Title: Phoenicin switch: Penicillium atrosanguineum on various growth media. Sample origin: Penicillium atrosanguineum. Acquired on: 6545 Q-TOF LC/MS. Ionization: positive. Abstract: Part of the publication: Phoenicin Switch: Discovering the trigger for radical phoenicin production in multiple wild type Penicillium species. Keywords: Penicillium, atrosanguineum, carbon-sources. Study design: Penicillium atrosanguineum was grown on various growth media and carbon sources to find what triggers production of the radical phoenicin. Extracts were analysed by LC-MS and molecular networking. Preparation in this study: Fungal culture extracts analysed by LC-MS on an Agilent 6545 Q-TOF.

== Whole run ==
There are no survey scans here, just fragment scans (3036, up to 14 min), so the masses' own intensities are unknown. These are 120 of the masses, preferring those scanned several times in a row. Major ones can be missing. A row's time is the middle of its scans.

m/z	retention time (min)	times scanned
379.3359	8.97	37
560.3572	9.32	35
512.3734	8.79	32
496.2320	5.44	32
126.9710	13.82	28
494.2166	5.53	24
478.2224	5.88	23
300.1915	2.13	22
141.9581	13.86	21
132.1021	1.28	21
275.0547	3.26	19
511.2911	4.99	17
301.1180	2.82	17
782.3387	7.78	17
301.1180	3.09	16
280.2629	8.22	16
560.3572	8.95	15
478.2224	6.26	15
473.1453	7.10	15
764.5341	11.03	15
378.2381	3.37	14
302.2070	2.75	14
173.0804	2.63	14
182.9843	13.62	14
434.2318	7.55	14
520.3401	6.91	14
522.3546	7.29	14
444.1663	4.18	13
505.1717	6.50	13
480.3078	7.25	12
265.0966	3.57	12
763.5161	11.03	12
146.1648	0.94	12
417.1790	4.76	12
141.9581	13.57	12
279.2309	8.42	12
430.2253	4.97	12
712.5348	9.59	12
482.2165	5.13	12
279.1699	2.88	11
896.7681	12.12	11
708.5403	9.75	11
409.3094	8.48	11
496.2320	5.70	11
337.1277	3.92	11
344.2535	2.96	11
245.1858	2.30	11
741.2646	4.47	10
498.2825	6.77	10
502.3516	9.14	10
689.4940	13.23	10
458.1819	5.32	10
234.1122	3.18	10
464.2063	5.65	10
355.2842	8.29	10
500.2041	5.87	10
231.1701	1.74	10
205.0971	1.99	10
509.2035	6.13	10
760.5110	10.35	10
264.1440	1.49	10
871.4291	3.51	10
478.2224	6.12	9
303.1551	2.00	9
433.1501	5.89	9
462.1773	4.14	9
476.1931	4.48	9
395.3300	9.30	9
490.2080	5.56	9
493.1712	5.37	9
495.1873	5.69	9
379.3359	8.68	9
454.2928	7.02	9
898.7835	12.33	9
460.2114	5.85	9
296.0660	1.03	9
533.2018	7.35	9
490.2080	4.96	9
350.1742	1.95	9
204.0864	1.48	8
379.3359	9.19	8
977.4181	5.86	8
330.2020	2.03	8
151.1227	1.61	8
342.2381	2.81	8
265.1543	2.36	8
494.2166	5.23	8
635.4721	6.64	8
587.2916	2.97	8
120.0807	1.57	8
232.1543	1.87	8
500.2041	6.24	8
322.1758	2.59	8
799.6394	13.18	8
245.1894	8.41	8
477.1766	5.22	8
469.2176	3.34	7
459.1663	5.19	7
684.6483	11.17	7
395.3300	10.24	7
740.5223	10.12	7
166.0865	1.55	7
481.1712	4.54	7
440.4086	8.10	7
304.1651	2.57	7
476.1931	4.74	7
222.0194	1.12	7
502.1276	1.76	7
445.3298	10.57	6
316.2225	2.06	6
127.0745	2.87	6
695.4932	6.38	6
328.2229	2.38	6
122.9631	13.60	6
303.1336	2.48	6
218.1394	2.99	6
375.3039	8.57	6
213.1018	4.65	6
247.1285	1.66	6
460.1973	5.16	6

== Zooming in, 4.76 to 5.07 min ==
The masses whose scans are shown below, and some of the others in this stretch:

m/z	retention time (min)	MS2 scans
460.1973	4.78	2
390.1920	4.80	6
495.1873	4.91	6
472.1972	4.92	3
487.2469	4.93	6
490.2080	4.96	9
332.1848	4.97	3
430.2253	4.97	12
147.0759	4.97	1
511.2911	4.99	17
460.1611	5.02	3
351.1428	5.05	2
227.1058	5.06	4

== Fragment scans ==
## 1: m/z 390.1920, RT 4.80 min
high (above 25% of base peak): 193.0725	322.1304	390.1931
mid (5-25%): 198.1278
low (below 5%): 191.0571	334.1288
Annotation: Roquefortine C, C22H23N5O2, [M+H]+, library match (level 2). SMILES C=CC(C)(C)C12CC3C(=O)NC(=Cc4cnc[nH]4)C(=O)N3C1Nc1ccccc12.
Assigned peaks:
  390.1931: precursor
  334.1288: C18H16N5O2+ (loss of C4H8)
  322.1304: C17H16N5O2+ from *C12CC3C(=O)NC(=Cc4cnc[nH]4)C(=O)N3C1Nc1ccccc12
  198.1278: C14H16N+ (loss of C8H8N4O2)
  193.0725: C8H9N4O2+ (loss of C14H15N)
  191.0571: C8H7N4O2+ (loss of C14H17N)

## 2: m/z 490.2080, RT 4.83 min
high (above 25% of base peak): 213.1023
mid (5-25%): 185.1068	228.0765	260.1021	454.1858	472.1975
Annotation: Likely formula C26H27N5O5 ([M+H]+, ion C26H28N5O5+). Class: Diazanaphthalenes.
Assigned peaks:
  472.1975: C26H26N5O4+ (loss of H2O)
  454.1858: C26H24N5O3+ (loss of 2 H2O)
  260.1021: C13H14N3O3+
  228.0765: C12H10N3O2+
  213.1023: C13H13N2O+
  185.1068: C12H13N2+

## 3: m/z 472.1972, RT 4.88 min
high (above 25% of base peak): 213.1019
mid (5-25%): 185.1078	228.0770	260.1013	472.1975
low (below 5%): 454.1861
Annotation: Appears at about the same time as scan 2, and together they fit one molecule, C26H27N5O5, as [M+H]+ there and [M+H-H2O]+ here. That would make the ion C26H26N5O4+.
Structure candidates for C26H25N5O4 [M+H]+, most likely first:
  COC1(C)N=C(O)C(Cc2c3n(c4ccccc24)C(=O)C(C)(C)N3)n2c1nc1ccccc1c2=O (in silico), p=12%
  something else, p=88%
Assigned peaks:
  472.1975: precursor
  454.1861: C26H24N5O3+ (loss of H2O)
  228.0770: C12H10N3O2+
  213.1019: C13H13N2O+
  185.1078: C12H13N2+

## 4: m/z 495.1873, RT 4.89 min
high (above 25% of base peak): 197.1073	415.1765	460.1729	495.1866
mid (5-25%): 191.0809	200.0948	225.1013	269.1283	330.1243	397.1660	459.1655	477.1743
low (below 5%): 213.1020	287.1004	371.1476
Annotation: Likely formula C25H26N4O7 ([M+H]+, ion C25H27N4O7+).
Assigned peaks:
  495.1866: precursor
  477.1743: C25H25N4O6+ (loss of H2O)
  460.1729: C25H24N4O5+•
  459.1655: C25H23N4O5+ (loss of 2 H2O)
  371.1476: C21H23O6+ (loss of C4H4N4O)
  330.1243: C20H16N3O2+ (loss of C5H11NO5)
  269.1283: C16H17N2O2+
  225.1013: C14H13N2O+
  213.1020: C13H13N2O+
  197.1073: C13H13N2+
  191.0809: C10H11N2O2+

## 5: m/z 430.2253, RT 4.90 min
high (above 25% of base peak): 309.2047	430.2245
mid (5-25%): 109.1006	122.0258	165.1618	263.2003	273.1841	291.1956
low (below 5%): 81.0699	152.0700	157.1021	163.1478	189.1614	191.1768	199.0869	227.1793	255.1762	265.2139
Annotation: The ion is C21H36NO6S+. Class: Carboxylic acids and derivatives.
Assigned peaks:
  430.2245: precursor
  309.2047: C18H29O4+ (loss of C3H7NO2S)
  291.1956: C18H27O3+ (loss of C3H9NO3S)
  273.1841: C18H25O2+
  263.2003: C17H27O2+ (loss of C4H9NO4S)
  227.1793: C17H23+
  163.1478: C12H19+
  152.0700: C8H10NO2+
  109.1006: C8H13+

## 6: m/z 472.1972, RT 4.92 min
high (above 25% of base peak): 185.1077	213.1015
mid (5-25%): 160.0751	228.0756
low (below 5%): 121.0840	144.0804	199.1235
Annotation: Elutes with scan 2, and the two masses fit one molecule, C26H27N5O5, as [M+H]+ there and [M+H-H2O]+ here. So this ion is probably C26H26N5O4+.
Assigned peaks:
  228.0756: C12H10N3O2+
  213.1015: C13H13N2O+
  185.1077: C12H13N2+
  160.0751: C10H10NO+
  144.0804: C10H10N+

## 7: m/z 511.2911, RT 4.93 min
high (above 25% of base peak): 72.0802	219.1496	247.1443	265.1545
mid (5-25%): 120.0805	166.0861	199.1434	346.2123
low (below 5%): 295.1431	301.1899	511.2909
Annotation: Likely Bilaid A, CC(C)C(NC(=O)C(N)Cc1ccccc1)C(=O)NC(C(=O)NC(Cc1ccccc1)C(=O)O)C(C)C or a close isomer (C28H38N4O5, [M+H]+).
Assigned peaks:
  511.2909: precursor
  346.2123: C19H28N3O3+ (loss of C9H11NO2)
  265.1545: C14H21N2O3+
  247.1443: C14H19N2O2+
  219.1496: C13H19N2O+
  199.1434: C10H19N2O2+
  166.0861: C9H12NO2+
  120.0805: C8H10N+
  72.0802: C4H10N+

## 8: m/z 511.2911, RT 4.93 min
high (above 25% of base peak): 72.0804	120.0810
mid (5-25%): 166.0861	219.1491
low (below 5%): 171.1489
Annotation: The ion is C28H39N4O5+. Class: Polypeptides.
Assigned peaks:
  219.1491: C13H19N2O+
  171.1489: C9H19N2O+
  166.0861: C9H12NO2+
  120.0810: C8H10N+
  72.0804: C4H10N+

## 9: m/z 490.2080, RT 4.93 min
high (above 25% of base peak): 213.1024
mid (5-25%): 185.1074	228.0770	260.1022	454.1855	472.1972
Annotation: Likely formula C26H27N5O5 ([M+H]+, ion C26H28N5O5+).
Assigned peaks:
  472.1972: C26H26N5O4+ (loss of H2O)
  454.1855: C26H24N5O3+ (loss of 2 H2O)
  260.1022: C13H14N3O3+
  228.0770: C12H10N3O2+
  213.1024: C13H13N2O+
  185.1074: C12H13N2+

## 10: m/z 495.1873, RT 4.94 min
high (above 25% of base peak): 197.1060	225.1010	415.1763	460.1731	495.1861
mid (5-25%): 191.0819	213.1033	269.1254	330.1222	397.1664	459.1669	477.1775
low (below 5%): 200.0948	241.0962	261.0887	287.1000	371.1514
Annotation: Likely formula C25H26N4O7 ([M+H]+, ion C25H27N4O7+).
Assigned peaks:
  495.1861: precursor
  477.1775: C25H25N4O6+ (loss of H2O)
  460.1731: C25H24N4O5+•
  459.1669: C25H23N4O5+ (loss of 2 H2O)
  397.1664: C24H21N4O2+
  330.1222: C20H16N3O2+ (loss of C5H11NO5)
  225.1010: C14H13N2O+
  191.0819: C10H11N2O2+

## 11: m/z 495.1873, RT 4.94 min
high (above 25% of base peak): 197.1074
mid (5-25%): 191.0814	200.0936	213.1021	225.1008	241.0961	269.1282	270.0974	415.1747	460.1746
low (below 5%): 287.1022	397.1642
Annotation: Likely formula C25H26N4O7 ([M+H]+, ion C25H27N4O7+). Class: Carboxylic acids and derivatives.
Structure candidates for C25H26N4O7 [M+H]+, most likely first:
  CC(O)c1nc2ccccc2c(=O)n1C(CC1(O)c2ccccc2N2C(=O)C(C)(C)N(O)C21)C(=O)O (in silico), p=19%
  something else, p=81%
Assigned peaks:
  287.1022: C15H15N2O4+
  270.0974: C12H16NO6+
  269.1282: C16H17N2O2+
  241.0961: C14H13N2O2+
  213.1021: C13H13N2O+
  200.0936: C12H12N2O+•
  197.1074: C13H13N2+
  191.0814: C10H11N2O2+

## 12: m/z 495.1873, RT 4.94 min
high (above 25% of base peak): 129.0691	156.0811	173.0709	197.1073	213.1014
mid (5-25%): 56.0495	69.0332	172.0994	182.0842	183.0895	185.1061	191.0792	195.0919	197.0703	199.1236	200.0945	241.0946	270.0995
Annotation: Likely formula C25H26N4O7 ([M+H]+, ion C25H27N4O7+).
Structure candidates for C25H26N4O7 [M+H]+, most likely first:
  CC(O)c1nc2ccccc2c(=O)n1C(CC1(O)c2ccccc2N2C(=O)C(C)(C)N(O)C21)C(=O)O (in silico), p=17%
  something else, p=83%
Assigned peaks:
  213.1014: C13H13N2O+
  200.0945: C12H12N2O+•
  199.1236: C13H15N2+
  197.1073: C13H13N2+
  197.0703: C12H9N2O+
  195.0919: C13H11N2+
  173.0709: C10H9N2O+
  156.0811: C11H10N+
  129.0691: C10H9+
  69.0332: C4H5O+
  56.0495: C3H6N+

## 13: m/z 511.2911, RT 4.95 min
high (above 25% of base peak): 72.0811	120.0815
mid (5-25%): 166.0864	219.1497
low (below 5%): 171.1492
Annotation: The ion is C28H39N4O5+.
Assigned peaks:
  219.1497: C13H19N2O+
  171.1492: C9H19N2O+
  166.0864: C9H12NO2+
  120.0815: C8H10N+
  72.0811: C4H10N+

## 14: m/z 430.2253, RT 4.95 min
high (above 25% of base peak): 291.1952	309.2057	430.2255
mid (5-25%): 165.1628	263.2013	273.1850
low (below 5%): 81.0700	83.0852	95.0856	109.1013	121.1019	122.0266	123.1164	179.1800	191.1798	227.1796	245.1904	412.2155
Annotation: The ion is C21H36NO6S+. Class: Carboxylic acids and derivatives.
Assigned peaks:
  430.2255: precursor
  412.2155: C21H34NO5S+ (loss of H2O)
  309.2057: C18H29O4+ (loss of C3H7NO2S)
  291.1952: C18H27O3+ (loss of C3H9NO3S)
  273.1850: C18H25O2+
  263.2013: C17H27O2+ (loss of C4H9NO4S)
  245.1904: C17H25O+ (loss of C4H11NO5S)
  227.1796: C17H23+
  191.1798: C14H23+
  179.1800: C13H23+
  165.1628: C12H21+
  123.1164: C9H15+
  122.0266: C3H8NO2S+
  109.1013: C8H13+
  95.0856: C7H11+

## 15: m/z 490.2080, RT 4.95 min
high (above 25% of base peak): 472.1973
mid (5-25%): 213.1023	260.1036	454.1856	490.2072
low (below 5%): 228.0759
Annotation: Likely formula C26H27N5O5 ([M+H]+, ion C26H28N5O5+). Class: Diazanaphthalenes.
Structure candidates for C26H27N5O5 [M+H]+, most likely first:
  COC1(C)N=C(O)C(CC2(O)c3ccccc3N3C(=O)C(C)(C)NC32)n2c1nc1ccccc1c2=O (in silico), p=13%
  CC(C)C1NC2N(C1=O)c1ccccc1C2(O)CC1C(=O)NC(C)(O)c2nc3ccccc3c(=O)n21, p=5%
  something else, p=82%
Assigned peaks:
  490.2072: precursor
  472.1973: C26H26N5O4+ (loss of H2O)
  454.1856: C26H24N5O3+ (loss of 2 H2O)
  260.1036: C13H14N3O3+
  213.1023: C13H13N2O+

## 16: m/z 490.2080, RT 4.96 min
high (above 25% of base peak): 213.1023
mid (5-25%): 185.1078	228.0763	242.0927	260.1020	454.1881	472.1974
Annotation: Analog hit: Scequinadoline I | CC(C)C1(O)NC(=O)C(CC2(O)c3ccccc3N3C(=O)C(C)(C)NC32)n2c1nc1ccccc1c2=O | [M+H]+ | delta -14.0157 | -CH2. (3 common, 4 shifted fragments) Ion C26H28N5O5+, neutral C26H27N5O5. The scaffold is a hypothesis.
Assigned peaks:
  472.1974: C26H26N5O4+ (loss of H2O)
  454.1881: C26H24N5O3+ (loss of 2 H2O)
  260.1020: C13H14N3O3+
  242.0927: C13H12N3O2+
  213.1023: C13H13N2O+
  185.1078: C12H13N2+

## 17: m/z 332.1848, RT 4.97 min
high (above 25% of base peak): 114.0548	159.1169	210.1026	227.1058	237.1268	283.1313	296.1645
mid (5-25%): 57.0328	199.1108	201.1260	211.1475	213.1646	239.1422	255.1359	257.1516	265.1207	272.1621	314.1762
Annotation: The ion is C19H26NO4+.
Assigned peaks:
  314.1762: C19H24NO3+ (loss of H2O)
  296.1645: C19H22NO2+ (loss of 2 H2O)
  283.1313: C18H19O3+
  239.1422: C17H19O+ (loss of C2H7NO3)
  237.1268: C17H17O+
  227.1058: C15H15O2+ (loss of C4H11NO2)
  213.1646: C16H21+ (loss of C3H5NO4)
  211.1475: C16H19+ (loss of C3H7NO4)
  199.1108: C14H15O+ (loss of C5H11NO3)
  159.1169: C12H15+ (loss of C7H11NO4)
  114.0548: C5H8NO2+
  57.0328: C3H5O+

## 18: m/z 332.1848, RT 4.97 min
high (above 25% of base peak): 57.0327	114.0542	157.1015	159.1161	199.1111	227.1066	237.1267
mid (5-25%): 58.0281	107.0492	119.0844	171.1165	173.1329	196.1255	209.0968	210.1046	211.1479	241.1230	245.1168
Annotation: The ion is C19H26NO4+.
Assigned peaks:
  245.1168: C15H17O3+ (loss of C4H9NO)
  241.1230: C16H17O2+ (loss of C3H9NO2)
  237.1267: C17H17O+
  227.1066: C15H15O2+ (loss of C4H11NO2)
  211.1479: C16H19+ (loss of C3H7NO4)
  210.1046: C15H14O+•
  199.1111: C14H15O+ (loss of C5H11NO3)
  196.1255: C15H16+•
  173.1329: C13H17+ (loss of C6H9NO4)
  171.1165: C13H15+ (loss of C6H11NO4)
  159.1161: C12H15+ (loss of C7H11NO4)
  157.1015: C12H13+ (loss of C7H13NO4)
  114.0542: C5H8NO2+
  107.0492: C7H7O+
  58.0281: C2H4NO+
  57.0327: C3H5O+

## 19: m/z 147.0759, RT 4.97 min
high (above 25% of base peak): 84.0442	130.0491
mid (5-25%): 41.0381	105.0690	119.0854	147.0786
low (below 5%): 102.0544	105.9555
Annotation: Likely Glutamine, NC(=O)CCC(N)C(=O)O (C5H10N2O3, [M+H]+).
Structure candidates for C5H10N2O3 [M+H]+, most likely first:
  Glutamine, NC(=O)CCC(N)C(=O)O, p=86%
  something else, p=14%
Assigned peaks:
  130.0491: C5H8NO3+ (loss of NH3)
  84.0442: C4H6NO+ (loss of CH5NO2)
  41.0381: C3H5+ (loss of C2H6N2O3)

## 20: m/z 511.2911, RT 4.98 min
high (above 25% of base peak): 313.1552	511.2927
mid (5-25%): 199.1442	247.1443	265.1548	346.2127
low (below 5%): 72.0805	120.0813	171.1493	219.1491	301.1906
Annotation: Likely formula C28H38N4O5 ([M+H]+, ion C28H39N4O5+). Class: Polypeptides.
Structure candidates for C28H38N4O5 [M+H]+, most likely first:
  CC(C)C(N)C(=O)NC(C(=O)NC(Cc1ccccc1)C(=O)NC(Cc1ccccc1)C(=O)O)C(C)C (in silico), p=20%
  Bilaid A, CC(C)C(NC(=O)C(N)Cc1ccccc1)C(=O)NC(C(=O)NC(Cc1ccccc1)C(=O)O)C(C)C, p=3%
  something else, p=77%
Assigned peaks:
  511.2927: precursor
  346.2127: C19H28N3O3+ (loss of C9H11NO2)
  313.1552: C18H21N2O3+ (loss of C10H18N2O2)
  301.1906: C18H25N2O2+
  265.1548: C14H21N2O3+
  247.1443: C14H19N2O2+
  219.1491: C13H19N2O+
  199.1442: C10H19N2O2+
  171.1493: C9H19N2O+
  120.0813: C8H10N+
  72.0805: C4H10N+

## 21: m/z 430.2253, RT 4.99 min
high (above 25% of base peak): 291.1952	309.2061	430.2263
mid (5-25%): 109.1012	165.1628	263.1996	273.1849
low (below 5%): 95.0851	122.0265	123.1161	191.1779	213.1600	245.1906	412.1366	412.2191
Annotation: The ion is C21H36NO6S+. Class: Carboxylic acids and derivatives.
Assigned peaks:
  430.2263: precursor
  309.2061: C18H29O4+ (loss of C3H7NO2S)
  291.1952: C18H27O3+ (loss of C3H9NO3S)
  273.1849: C18H25O2+
  263.1996: C17H27O2+ (loss of C4H9NO4S)
  245.1906: C17H25O+ (loss of C4H11NO5S)
  165.1628: C12H21+
  109.1012: C8H13+
  95.0851: C7H11+

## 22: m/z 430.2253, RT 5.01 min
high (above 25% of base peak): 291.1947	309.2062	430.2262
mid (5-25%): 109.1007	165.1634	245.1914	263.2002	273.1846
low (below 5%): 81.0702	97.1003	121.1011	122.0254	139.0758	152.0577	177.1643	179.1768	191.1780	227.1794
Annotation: The ion is C21H36NO6S+. Class: Carboxylic acids and derivatives.
Assigned peaks:
  430.2262: precursor
  309.2062: C18H29O4+ (loss of C3H7NO2S)
  291.1947: C18H27O3+ (loss of C3H9NO3S)
  273.1846: C18H25O2+
  263.2002: C17H27O2+ (loss of C4H9NO4S)
  227.1794: C17H23+
  177.1643: C13H21+
  165.1634: C12H21+
  139.0758: C8H11O2+
  121.1011: C9H13+
  109.1007: C8H13+
  97.1003: C7H13+
  81.0702: C6H9+

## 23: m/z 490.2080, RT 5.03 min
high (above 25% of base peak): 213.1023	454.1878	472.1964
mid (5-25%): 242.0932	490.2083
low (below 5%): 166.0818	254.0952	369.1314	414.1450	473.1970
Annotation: Likely formula C26H27N5O5 ([M+H]+, ion C26H28N5O5+). Class: Diazanaphthalenes.
Structure candidates for C26H27N5O5 [M+H]+, most likely first:
  COC1(C)N=C(O)C(CC2(O)c3ccccc3N3C(=O)C(C)(C)NC32)n2c1nc1ccccc1c2=O (in silico), p=13%
  CC(C)C1NC2N(C1=O)c1ccccc1C2(O)CC1C(=O)NC(C)(O)c2nc3ccccc3c(=O)n21, p=5%
  something else, p=82%
Assigned peaks:
  490.2083: precursor
  472.1964: C26H26N5O4+ (loss of H2O)
  454.1878: C26H24N5O3+ (loss of 2 H2O)
  213.1023: C13H13N2O+

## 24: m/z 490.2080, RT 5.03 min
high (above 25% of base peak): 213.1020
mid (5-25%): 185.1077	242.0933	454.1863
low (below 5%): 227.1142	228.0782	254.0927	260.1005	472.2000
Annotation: Level 3: related to the [M+H]+ ion of Scequinadoline I, CC(C)C1(O)NC(=O)C(CC2(O)c3ccccc3N3C(=O)C(C)(C)NC32)n2c1nc1ccccc1c2=O, with -CH2 (-14.0157 Da). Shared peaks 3, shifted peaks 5. So [M+H]+ of C26H27N5O5. Probably one CH2 fewer (demethylated form or lower homolog); the site is not known. Treat the relationship as a lead only.
Assigned peaks:
  454.1863: C26H24N5O3+ (loss of 2 H2O)
  254.0927: C14H12N3O2+
  213.1020: C13H13N2O+
  185.1077: C12H13N2+

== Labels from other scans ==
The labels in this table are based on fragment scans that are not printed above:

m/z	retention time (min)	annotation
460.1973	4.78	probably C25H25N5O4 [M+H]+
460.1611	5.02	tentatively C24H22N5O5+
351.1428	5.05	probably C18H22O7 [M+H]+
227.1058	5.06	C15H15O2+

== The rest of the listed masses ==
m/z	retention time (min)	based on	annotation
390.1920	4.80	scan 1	putatively Roquefortine C, C22H23N5O2 [M+H]+
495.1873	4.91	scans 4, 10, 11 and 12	probably C25H26N4O7 [M+H]+
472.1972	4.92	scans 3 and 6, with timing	probably [M+H-H2O]+ of the molecule that gives 490.2080 (C26H27N5O5)
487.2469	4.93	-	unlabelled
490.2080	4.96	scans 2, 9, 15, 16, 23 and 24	probably C26H27N5O5 [M+H]+
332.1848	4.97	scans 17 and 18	C19H26NO4+
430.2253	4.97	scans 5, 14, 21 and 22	C21H36NO6S+
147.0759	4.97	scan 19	likely Glutamine, C5H10N2O3 [M+H]+
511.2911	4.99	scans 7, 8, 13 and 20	likely Bilaid A or an isomer, C28H38N4O5 [M+H]+

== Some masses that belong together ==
- At 4.96 min, 2 masses probably come from one molecule, C26H27N5O5: 490.2080 [M+H]+ and 472.1972 [M+H-H2O]+.